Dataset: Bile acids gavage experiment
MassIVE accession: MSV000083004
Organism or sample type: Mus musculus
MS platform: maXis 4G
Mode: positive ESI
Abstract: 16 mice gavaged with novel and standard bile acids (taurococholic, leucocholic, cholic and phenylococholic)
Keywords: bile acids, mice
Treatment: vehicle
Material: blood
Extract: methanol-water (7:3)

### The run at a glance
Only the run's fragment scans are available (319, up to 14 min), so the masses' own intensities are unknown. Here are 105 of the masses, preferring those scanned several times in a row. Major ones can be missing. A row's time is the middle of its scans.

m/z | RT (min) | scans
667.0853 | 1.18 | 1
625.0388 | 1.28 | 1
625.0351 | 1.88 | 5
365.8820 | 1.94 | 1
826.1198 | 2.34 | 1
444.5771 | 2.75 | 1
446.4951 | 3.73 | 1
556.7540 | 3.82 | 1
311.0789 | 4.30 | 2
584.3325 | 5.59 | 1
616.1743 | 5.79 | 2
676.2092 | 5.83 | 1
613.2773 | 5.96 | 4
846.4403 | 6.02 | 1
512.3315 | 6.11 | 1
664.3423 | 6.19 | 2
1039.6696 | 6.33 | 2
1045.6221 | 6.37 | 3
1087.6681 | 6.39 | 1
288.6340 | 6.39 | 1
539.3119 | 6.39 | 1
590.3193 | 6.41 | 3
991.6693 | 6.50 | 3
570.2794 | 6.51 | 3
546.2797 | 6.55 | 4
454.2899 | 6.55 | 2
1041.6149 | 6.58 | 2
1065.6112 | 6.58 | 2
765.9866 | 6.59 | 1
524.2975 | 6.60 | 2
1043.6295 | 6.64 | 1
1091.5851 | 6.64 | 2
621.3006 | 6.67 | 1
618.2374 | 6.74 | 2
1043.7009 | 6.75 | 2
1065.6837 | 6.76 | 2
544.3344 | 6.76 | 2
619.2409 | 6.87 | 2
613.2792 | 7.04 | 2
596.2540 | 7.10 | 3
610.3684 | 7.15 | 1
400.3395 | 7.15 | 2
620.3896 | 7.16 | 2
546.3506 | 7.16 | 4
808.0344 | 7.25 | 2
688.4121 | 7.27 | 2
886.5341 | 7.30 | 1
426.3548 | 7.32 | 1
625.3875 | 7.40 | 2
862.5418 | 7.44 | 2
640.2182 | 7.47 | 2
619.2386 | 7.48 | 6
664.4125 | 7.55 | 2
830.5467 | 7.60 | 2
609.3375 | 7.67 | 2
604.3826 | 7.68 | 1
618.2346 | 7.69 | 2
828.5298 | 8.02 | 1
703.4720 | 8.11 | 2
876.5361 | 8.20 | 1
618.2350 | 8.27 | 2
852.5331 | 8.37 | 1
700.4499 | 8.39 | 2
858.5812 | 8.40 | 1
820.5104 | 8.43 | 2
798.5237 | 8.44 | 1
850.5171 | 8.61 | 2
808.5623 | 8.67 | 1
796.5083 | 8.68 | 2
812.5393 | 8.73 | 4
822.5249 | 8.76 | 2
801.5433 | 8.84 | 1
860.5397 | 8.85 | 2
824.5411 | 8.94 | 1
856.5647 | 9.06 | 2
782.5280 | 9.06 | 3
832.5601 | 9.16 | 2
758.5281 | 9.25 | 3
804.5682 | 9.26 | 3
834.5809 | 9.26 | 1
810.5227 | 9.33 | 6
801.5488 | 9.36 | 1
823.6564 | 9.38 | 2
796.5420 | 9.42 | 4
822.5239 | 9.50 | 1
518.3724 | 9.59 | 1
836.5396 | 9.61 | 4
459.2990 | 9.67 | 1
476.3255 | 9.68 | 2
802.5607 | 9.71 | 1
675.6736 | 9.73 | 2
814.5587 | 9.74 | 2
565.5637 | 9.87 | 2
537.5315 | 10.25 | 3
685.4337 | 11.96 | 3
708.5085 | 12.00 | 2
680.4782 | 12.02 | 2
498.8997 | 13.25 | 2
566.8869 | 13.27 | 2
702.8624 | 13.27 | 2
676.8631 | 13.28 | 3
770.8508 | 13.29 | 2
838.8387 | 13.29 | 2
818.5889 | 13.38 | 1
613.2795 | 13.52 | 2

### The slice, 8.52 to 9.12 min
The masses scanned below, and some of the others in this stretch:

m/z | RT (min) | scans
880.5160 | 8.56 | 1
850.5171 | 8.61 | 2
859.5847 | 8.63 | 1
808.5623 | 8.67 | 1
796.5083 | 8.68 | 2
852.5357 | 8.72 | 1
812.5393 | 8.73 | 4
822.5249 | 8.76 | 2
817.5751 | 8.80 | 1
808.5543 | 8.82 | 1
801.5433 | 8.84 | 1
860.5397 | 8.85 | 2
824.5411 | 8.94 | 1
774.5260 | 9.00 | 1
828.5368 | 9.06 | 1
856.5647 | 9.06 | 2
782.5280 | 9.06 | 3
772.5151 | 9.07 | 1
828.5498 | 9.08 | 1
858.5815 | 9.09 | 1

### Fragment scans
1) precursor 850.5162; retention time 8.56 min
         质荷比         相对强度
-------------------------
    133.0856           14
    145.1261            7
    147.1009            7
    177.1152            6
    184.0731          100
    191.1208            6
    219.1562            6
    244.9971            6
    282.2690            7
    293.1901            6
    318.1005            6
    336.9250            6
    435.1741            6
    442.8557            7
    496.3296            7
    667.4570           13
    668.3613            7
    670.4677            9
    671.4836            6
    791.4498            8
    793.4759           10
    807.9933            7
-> Ion formula probably C46H77NO11P+. Confidence 0.79.
Assigned peaks: m/z 147.1009 C7H15O3+ | m/z 496.3296 C27H46NO7+ | m/z 668.3613 C34H55NO10P+ | m/z 791.4498 C43H68O11P+ loss of C3H9N

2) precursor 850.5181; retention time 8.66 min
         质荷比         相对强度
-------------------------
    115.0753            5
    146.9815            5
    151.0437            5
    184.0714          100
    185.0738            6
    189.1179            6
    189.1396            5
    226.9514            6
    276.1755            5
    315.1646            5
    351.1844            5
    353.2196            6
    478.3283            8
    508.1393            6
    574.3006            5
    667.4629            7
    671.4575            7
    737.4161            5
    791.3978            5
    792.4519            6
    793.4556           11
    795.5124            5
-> Ion formula probably C46H77NO11P+.

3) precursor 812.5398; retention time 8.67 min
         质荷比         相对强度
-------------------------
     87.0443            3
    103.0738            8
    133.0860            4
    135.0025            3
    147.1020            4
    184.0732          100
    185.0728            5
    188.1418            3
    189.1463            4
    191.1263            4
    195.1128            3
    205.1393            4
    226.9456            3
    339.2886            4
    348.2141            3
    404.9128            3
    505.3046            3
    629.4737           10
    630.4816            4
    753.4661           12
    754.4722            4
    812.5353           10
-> Ion C44H79NO10P+, likely [M+H]+ of C44H78NO10P; structure open. Confidence 0.92. Likely class: Glycerophospholipids.
Assigned peaks: m/z 147.1020 C7H15O3+ | m/z 753.4661 C41H70O10P+ loss of C3H9N | m/z 812.5353 C44H79NO10P+ precursor

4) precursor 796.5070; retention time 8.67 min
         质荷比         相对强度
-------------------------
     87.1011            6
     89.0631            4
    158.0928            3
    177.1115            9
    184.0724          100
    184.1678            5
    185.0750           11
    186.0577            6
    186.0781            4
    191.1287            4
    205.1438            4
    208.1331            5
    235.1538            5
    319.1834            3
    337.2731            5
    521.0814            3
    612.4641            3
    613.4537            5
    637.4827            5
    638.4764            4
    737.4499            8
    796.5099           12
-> Ion formula probably C43H75NO10P+. Confidence 0.57. Likely class: Glycerophospholipids.
Assigned peaks: m/z 205.1438 C10H21O4+ | m/z 208.1331 C12H18NO2+ | m/z 235.1538 C11H23O5+ | m/z 337.2731 C21H37O3+ | m/z 796.5099 C43H75NO10P+ precursor

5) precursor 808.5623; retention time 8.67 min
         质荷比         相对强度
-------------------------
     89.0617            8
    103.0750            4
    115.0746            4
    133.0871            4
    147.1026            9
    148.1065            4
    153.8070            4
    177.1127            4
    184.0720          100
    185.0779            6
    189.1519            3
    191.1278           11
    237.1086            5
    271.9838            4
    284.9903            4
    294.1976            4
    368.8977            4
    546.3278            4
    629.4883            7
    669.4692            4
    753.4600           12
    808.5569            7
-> Ion formula probably C42H83NO11P+. Confidence 0.74. Likely class: Glycerophospholipids.
Assigned peaks: m/z 147.1026 C7H15O3+ | m/z 191.1278 C9H19O4+ | m/z 629.4883 C36H70O6P+

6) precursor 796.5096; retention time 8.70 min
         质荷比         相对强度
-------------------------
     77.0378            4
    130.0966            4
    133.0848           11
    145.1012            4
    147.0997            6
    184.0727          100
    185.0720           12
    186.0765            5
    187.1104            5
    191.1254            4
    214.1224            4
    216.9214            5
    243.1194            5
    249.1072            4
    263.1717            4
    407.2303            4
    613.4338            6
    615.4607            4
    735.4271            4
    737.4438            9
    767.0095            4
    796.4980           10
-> Ion formula probably C43H75NO10P+. Confidence 0.55. Likely class: Glycerophospholipids.
Assigned peaks: m/z 145.1012 C11H13+ | m/z 214.1224 C14H16NO+ | m/z 737.4438 C40H66O10P+ loss of C3H9N

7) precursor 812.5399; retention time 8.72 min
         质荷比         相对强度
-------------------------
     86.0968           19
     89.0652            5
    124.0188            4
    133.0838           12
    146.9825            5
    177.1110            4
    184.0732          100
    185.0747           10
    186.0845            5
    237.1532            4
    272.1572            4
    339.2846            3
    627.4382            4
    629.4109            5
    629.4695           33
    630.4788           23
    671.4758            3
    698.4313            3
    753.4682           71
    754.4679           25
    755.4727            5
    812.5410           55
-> Ion formula probably C42H80NNaO10P+. Confidence 0.62. Likely class: Glycerophospholipids.
Assigned peaks: m/z 86.0968 C5H12N+ | m/z 146.9825 C2H5NaO4P+ | m/z 753.4682 C39H71NaO10P+ loss of C3H9N | m/z 754.4679 C38H70NNaO10P+ loss of C4H10 | m/z 812.5410 C42H80NNaO10P+ precursor

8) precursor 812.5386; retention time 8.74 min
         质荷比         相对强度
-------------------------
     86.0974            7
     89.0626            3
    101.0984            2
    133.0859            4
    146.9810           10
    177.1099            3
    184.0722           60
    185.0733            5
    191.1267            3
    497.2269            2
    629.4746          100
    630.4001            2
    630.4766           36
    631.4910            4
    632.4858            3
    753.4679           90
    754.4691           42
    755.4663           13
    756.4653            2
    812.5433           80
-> Tentatively the lipid PC 34:2;O2 (C42H80NO10P, [M+Na]+). Confidence 0.61.
Assigned peaks: m/z 86.0974 C5H12N+ | m/z 146.9810 C2H5NaO4P+ | m/z 753.4679 C39H71NaO10P+ loss of C3H9N | m/z 755.4663 C38H71NNaO10P+• | m/z 812.5433 C42H80NNaO10P+ precursor

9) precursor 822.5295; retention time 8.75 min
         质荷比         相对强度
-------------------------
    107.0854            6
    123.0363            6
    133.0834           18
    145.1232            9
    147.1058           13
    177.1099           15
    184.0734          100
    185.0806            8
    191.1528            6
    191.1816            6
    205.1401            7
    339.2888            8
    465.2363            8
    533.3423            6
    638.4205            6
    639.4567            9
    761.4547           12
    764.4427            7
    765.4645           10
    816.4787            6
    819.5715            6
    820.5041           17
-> Tentatively the lipid PS 39:6 (C45H76NO10P, [M+H]+). A better scan would help confirm this. Confidence 0.57.
Assigned peaks: m/z 107.0854 C8H11+ | m/z 145.1232 C8H17O2+ | m/z 185.0806 C9H13O4+ | m/z 339.2888 C21H39O3+ | m/z 638.4205 C35H61NO7P+

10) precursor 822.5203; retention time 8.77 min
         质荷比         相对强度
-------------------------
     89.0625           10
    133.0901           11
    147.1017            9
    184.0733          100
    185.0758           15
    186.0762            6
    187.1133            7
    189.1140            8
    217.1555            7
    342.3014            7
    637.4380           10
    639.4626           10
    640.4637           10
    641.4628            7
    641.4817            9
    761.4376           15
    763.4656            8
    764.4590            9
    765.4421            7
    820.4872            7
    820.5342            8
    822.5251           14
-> Tentatively the lipid PS 39:6 (C45H76NO10P, [M+H]+). A better scan would help confirm this. Confidence 0.62.
Assigned peaks: m/z 147.1017 C7H15O3+ | m/z 187.1133 C13H15O+ | m/z 342.3014 C20H40NO3+ | m/z 637.4380 C39H59NO6+• | m/z 822.5251 C45H77NO10P+ precursor

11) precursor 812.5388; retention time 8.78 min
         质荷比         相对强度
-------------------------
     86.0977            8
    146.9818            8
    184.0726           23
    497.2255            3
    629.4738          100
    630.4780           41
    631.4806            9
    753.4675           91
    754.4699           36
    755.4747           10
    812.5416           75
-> Tentatively the lipid PC 34:2;O2 (C42H80NO10P, [M+Na]+). Confidence 0.61.
Assigned peaks: m/z 86.0977 C5H12N+ | m/z 146.9818 C2H5NaO4P+ | m/z 753.4675 C39H71NaO10P+ loss of C3H9N | m/z 812.5416 C42H80NNaO10P+ precursor

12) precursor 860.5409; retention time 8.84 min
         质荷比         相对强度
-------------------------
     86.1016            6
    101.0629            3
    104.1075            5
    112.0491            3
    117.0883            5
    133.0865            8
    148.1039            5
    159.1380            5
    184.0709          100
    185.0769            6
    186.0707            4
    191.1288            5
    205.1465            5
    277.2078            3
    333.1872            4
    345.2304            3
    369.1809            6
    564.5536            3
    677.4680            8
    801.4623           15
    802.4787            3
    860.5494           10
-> Ion formula probably C48H79NO10P+.

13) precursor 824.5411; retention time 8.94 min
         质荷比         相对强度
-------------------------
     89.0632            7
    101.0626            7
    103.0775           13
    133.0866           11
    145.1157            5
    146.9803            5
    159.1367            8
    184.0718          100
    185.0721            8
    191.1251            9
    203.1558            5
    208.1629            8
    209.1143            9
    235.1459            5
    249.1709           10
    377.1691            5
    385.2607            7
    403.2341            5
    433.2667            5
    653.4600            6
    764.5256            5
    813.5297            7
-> Ion formula probably C45H79NO10P+.

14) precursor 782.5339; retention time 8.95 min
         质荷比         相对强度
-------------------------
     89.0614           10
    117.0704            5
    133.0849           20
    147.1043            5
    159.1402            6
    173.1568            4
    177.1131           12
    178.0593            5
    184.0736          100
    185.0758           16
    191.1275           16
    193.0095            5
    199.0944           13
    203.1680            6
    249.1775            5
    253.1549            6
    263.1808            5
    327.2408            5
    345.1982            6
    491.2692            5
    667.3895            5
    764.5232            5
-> Ion formula probably C43H77NO9P+. A better scan would help confirm this. Confidence 0.70.
Assigned peaks: m/z 117.0704 C9H9+ | m/z 191.1275 C9H19O4+ | m/z 253.1549 C11H26O4P+ | m/z 263.1808 C20H23+ | m/z 764.5232 C43H75NO8P+ loss of H2O

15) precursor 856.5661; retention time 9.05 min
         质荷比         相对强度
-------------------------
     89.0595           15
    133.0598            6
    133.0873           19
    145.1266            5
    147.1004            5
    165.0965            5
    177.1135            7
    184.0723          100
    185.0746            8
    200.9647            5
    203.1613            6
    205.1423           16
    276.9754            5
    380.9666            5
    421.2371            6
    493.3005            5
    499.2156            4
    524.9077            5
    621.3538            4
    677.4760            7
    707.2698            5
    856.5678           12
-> Ion C46H83NO11P+, likely [M+H]+ of C46H82NO11P; structure open. Confidence 0.74.
Assigned peaks: m/z 205.1423 C10H21O4+ | m/z 276.9754 C8H6O9P+ | m/z 856.5678 C46H83NO11P+ precursor

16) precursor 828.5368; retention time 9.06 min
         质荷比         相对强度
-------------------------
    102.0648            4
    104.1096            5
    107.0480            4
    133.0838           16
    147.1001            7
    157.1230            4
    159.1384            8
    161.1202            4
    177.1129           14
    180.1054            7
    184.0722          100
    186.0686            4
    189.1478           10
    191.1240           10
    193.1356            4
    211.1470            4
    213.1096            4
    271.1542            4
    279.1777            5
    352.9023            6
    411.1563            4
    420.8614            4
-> Ion formula probably C44H79NO11P+. Confidence 0.58.
Structure candidates for C44H78NO11P [M+H]+, most likely first: CCCCCC=CCC1C(=CC2OC2CCCC(=O)OC(COC(=O)CCCCCCCCCCCCCCC)COP(=O)([O-])OCC[N+](C)(C)C)C(=O)CC1O, p=0.39 | not listed, p=0.61
Assigned peaks: m/z 157.1230 C9H17O2+ | m/z 159.1384 C9H19O2+ | m/z 189.1478 C10H21O3+ | m/z 271.1542 C14H23O5+

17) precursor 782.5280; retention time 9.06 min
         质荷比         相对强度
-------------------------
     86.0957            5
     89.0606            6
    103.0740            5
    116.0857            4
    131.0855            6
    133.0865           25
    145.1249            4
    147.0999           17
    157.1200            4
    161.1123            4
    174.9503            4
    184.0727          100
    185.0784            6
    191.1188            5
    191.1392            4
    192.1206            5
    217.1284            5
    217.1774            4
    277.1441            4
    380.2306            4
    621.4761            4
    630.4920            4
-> Ion C43H77NO9P+, likely [M+H]+ of C43H76NO9P; structure open. Confidence 0.89. Likely class: Glycerophospholipids.
Assigned peaks: m/z 86.0957 C5H12N+ | m/z 131.0855 C10H11+ | m/z 277.1441 C16H21O4+

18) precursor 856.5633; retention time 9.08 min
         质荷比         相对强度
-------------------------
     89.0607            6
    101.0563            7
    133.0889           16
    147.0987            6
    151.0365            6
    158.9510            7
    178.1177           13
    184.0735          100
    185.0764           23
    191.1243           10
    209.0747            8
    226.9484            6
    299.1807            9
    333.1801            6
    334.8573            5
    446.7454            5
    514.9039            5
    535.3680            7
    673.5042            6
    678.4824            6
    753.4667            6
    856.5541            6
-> Ion C46H83NO11P+, likely [M+H]+ of C46H82NO11P; structure open. Confidence 0.74.
Assigned peaks: m/z 133.0889 C9H11N+• | m/z 299.1807 C23H23+ | m/z 535.3680 C31H51O7+ | m/z 753.4667 C41H70O10P+

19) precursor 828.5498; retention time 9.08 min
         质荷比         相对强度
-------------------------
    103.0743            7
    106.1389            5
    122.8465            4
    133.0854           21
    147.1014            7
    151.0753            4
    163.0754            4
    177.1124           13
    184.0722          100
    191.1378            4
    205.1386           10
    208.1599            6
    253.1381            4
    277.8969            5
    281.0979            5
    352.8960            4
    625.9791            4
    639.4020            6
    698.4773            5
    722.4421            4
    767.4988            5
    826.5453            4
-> Level 3: PC 40:9 | C48H78NO8P | [M+H]+.
Assigned peaks: m/z 103.0743 C5H11O2+ | m/z 147.1014 C7H15O3+ | m/z 151.0753 C9H11O2+ | m/z 163.0754 C10H11O2+ | m/z 281.0979 C21H13O+ | m/z 639.4020 C35H60O8P+ | m/z 767.4988 C46H72O7P+ loss of C2H7NO

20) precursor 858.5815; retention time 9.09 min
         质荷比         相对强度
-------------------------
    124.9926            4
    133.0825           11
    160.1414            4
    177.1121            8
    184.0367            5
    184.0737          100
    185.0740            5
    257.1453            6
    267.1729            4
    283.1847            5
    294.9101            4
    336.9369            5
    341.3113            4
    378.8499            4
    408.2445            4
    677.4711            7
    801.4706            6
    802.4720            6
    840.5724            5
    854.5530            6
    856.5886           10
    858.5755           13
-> Ion C46H85NO11P+, likely [M+H]+ of C46H84NO11P; structure open. Confidence 0.74.
Assigned peaks: m/z 184.0367 C4H11NO5P+ | m/z 840.5724 C46H83NO10P+ loss of H2O

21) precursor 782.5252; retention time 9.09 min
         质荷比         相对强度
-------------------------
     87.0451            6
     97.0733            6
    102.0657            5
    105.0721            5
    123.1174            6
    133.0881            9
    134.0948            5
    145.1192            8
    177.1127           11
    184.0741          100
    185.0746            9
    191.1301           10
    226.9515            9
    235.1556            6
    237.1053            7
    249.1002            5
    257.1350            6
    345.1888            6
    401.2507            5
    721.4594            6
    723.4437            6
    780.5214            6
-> Ion formula probably C43H77NO9P+.
Assigned peaks: m/z 87.0451 C4H7O2+ | m/z 123.1174 C9H15+ | m/z 191.1301 C12H17NO+• | m/z 235.1556 C11H23O5+ | m/z 401.2507 C28H33O2+

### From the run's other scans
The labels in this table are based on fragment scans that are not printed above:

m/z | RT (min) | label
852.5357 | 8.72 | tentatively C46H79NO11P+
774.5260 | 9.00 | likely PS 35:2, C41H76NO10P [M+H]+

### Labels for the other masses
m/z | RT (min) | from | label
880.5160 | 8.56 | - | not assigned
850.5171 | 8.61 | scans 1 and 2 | tentatively C46H77NO11P+
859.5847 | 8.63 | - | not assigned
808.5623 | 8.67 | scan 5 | tentatively C42H83NO11P+
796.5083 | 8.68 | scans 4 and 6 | tentatively C43H75NO10P+
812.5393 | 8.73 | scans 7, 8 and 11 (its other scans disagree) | tentatively PC 34:2;O2, C42H80NO10P [M+Na]+
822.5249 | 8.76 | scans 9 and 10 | tentatively PS 39:6, C45H76NO10P [M+H]+
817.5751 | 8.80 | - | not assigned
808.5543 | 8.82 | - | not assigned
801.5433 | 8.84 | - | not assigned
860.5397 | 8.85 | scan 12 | tentatively C48H79NO10P+
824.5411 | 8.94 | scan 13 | tentatively C45H79NO10P+
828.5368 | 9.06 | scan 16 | tentatively C44H79NO11P+
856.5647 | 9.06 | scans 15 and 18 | probably C46H82NO11P [M+H]+
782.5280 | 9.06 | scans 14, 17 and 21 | probably C43H76NO9P [M+H]+
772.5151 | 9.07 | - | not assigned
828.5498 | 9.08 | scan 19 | PC 40:9, C48H78NO8P [M+H]+
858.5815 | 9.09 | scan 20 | probably C46H84NO11P [M+H]+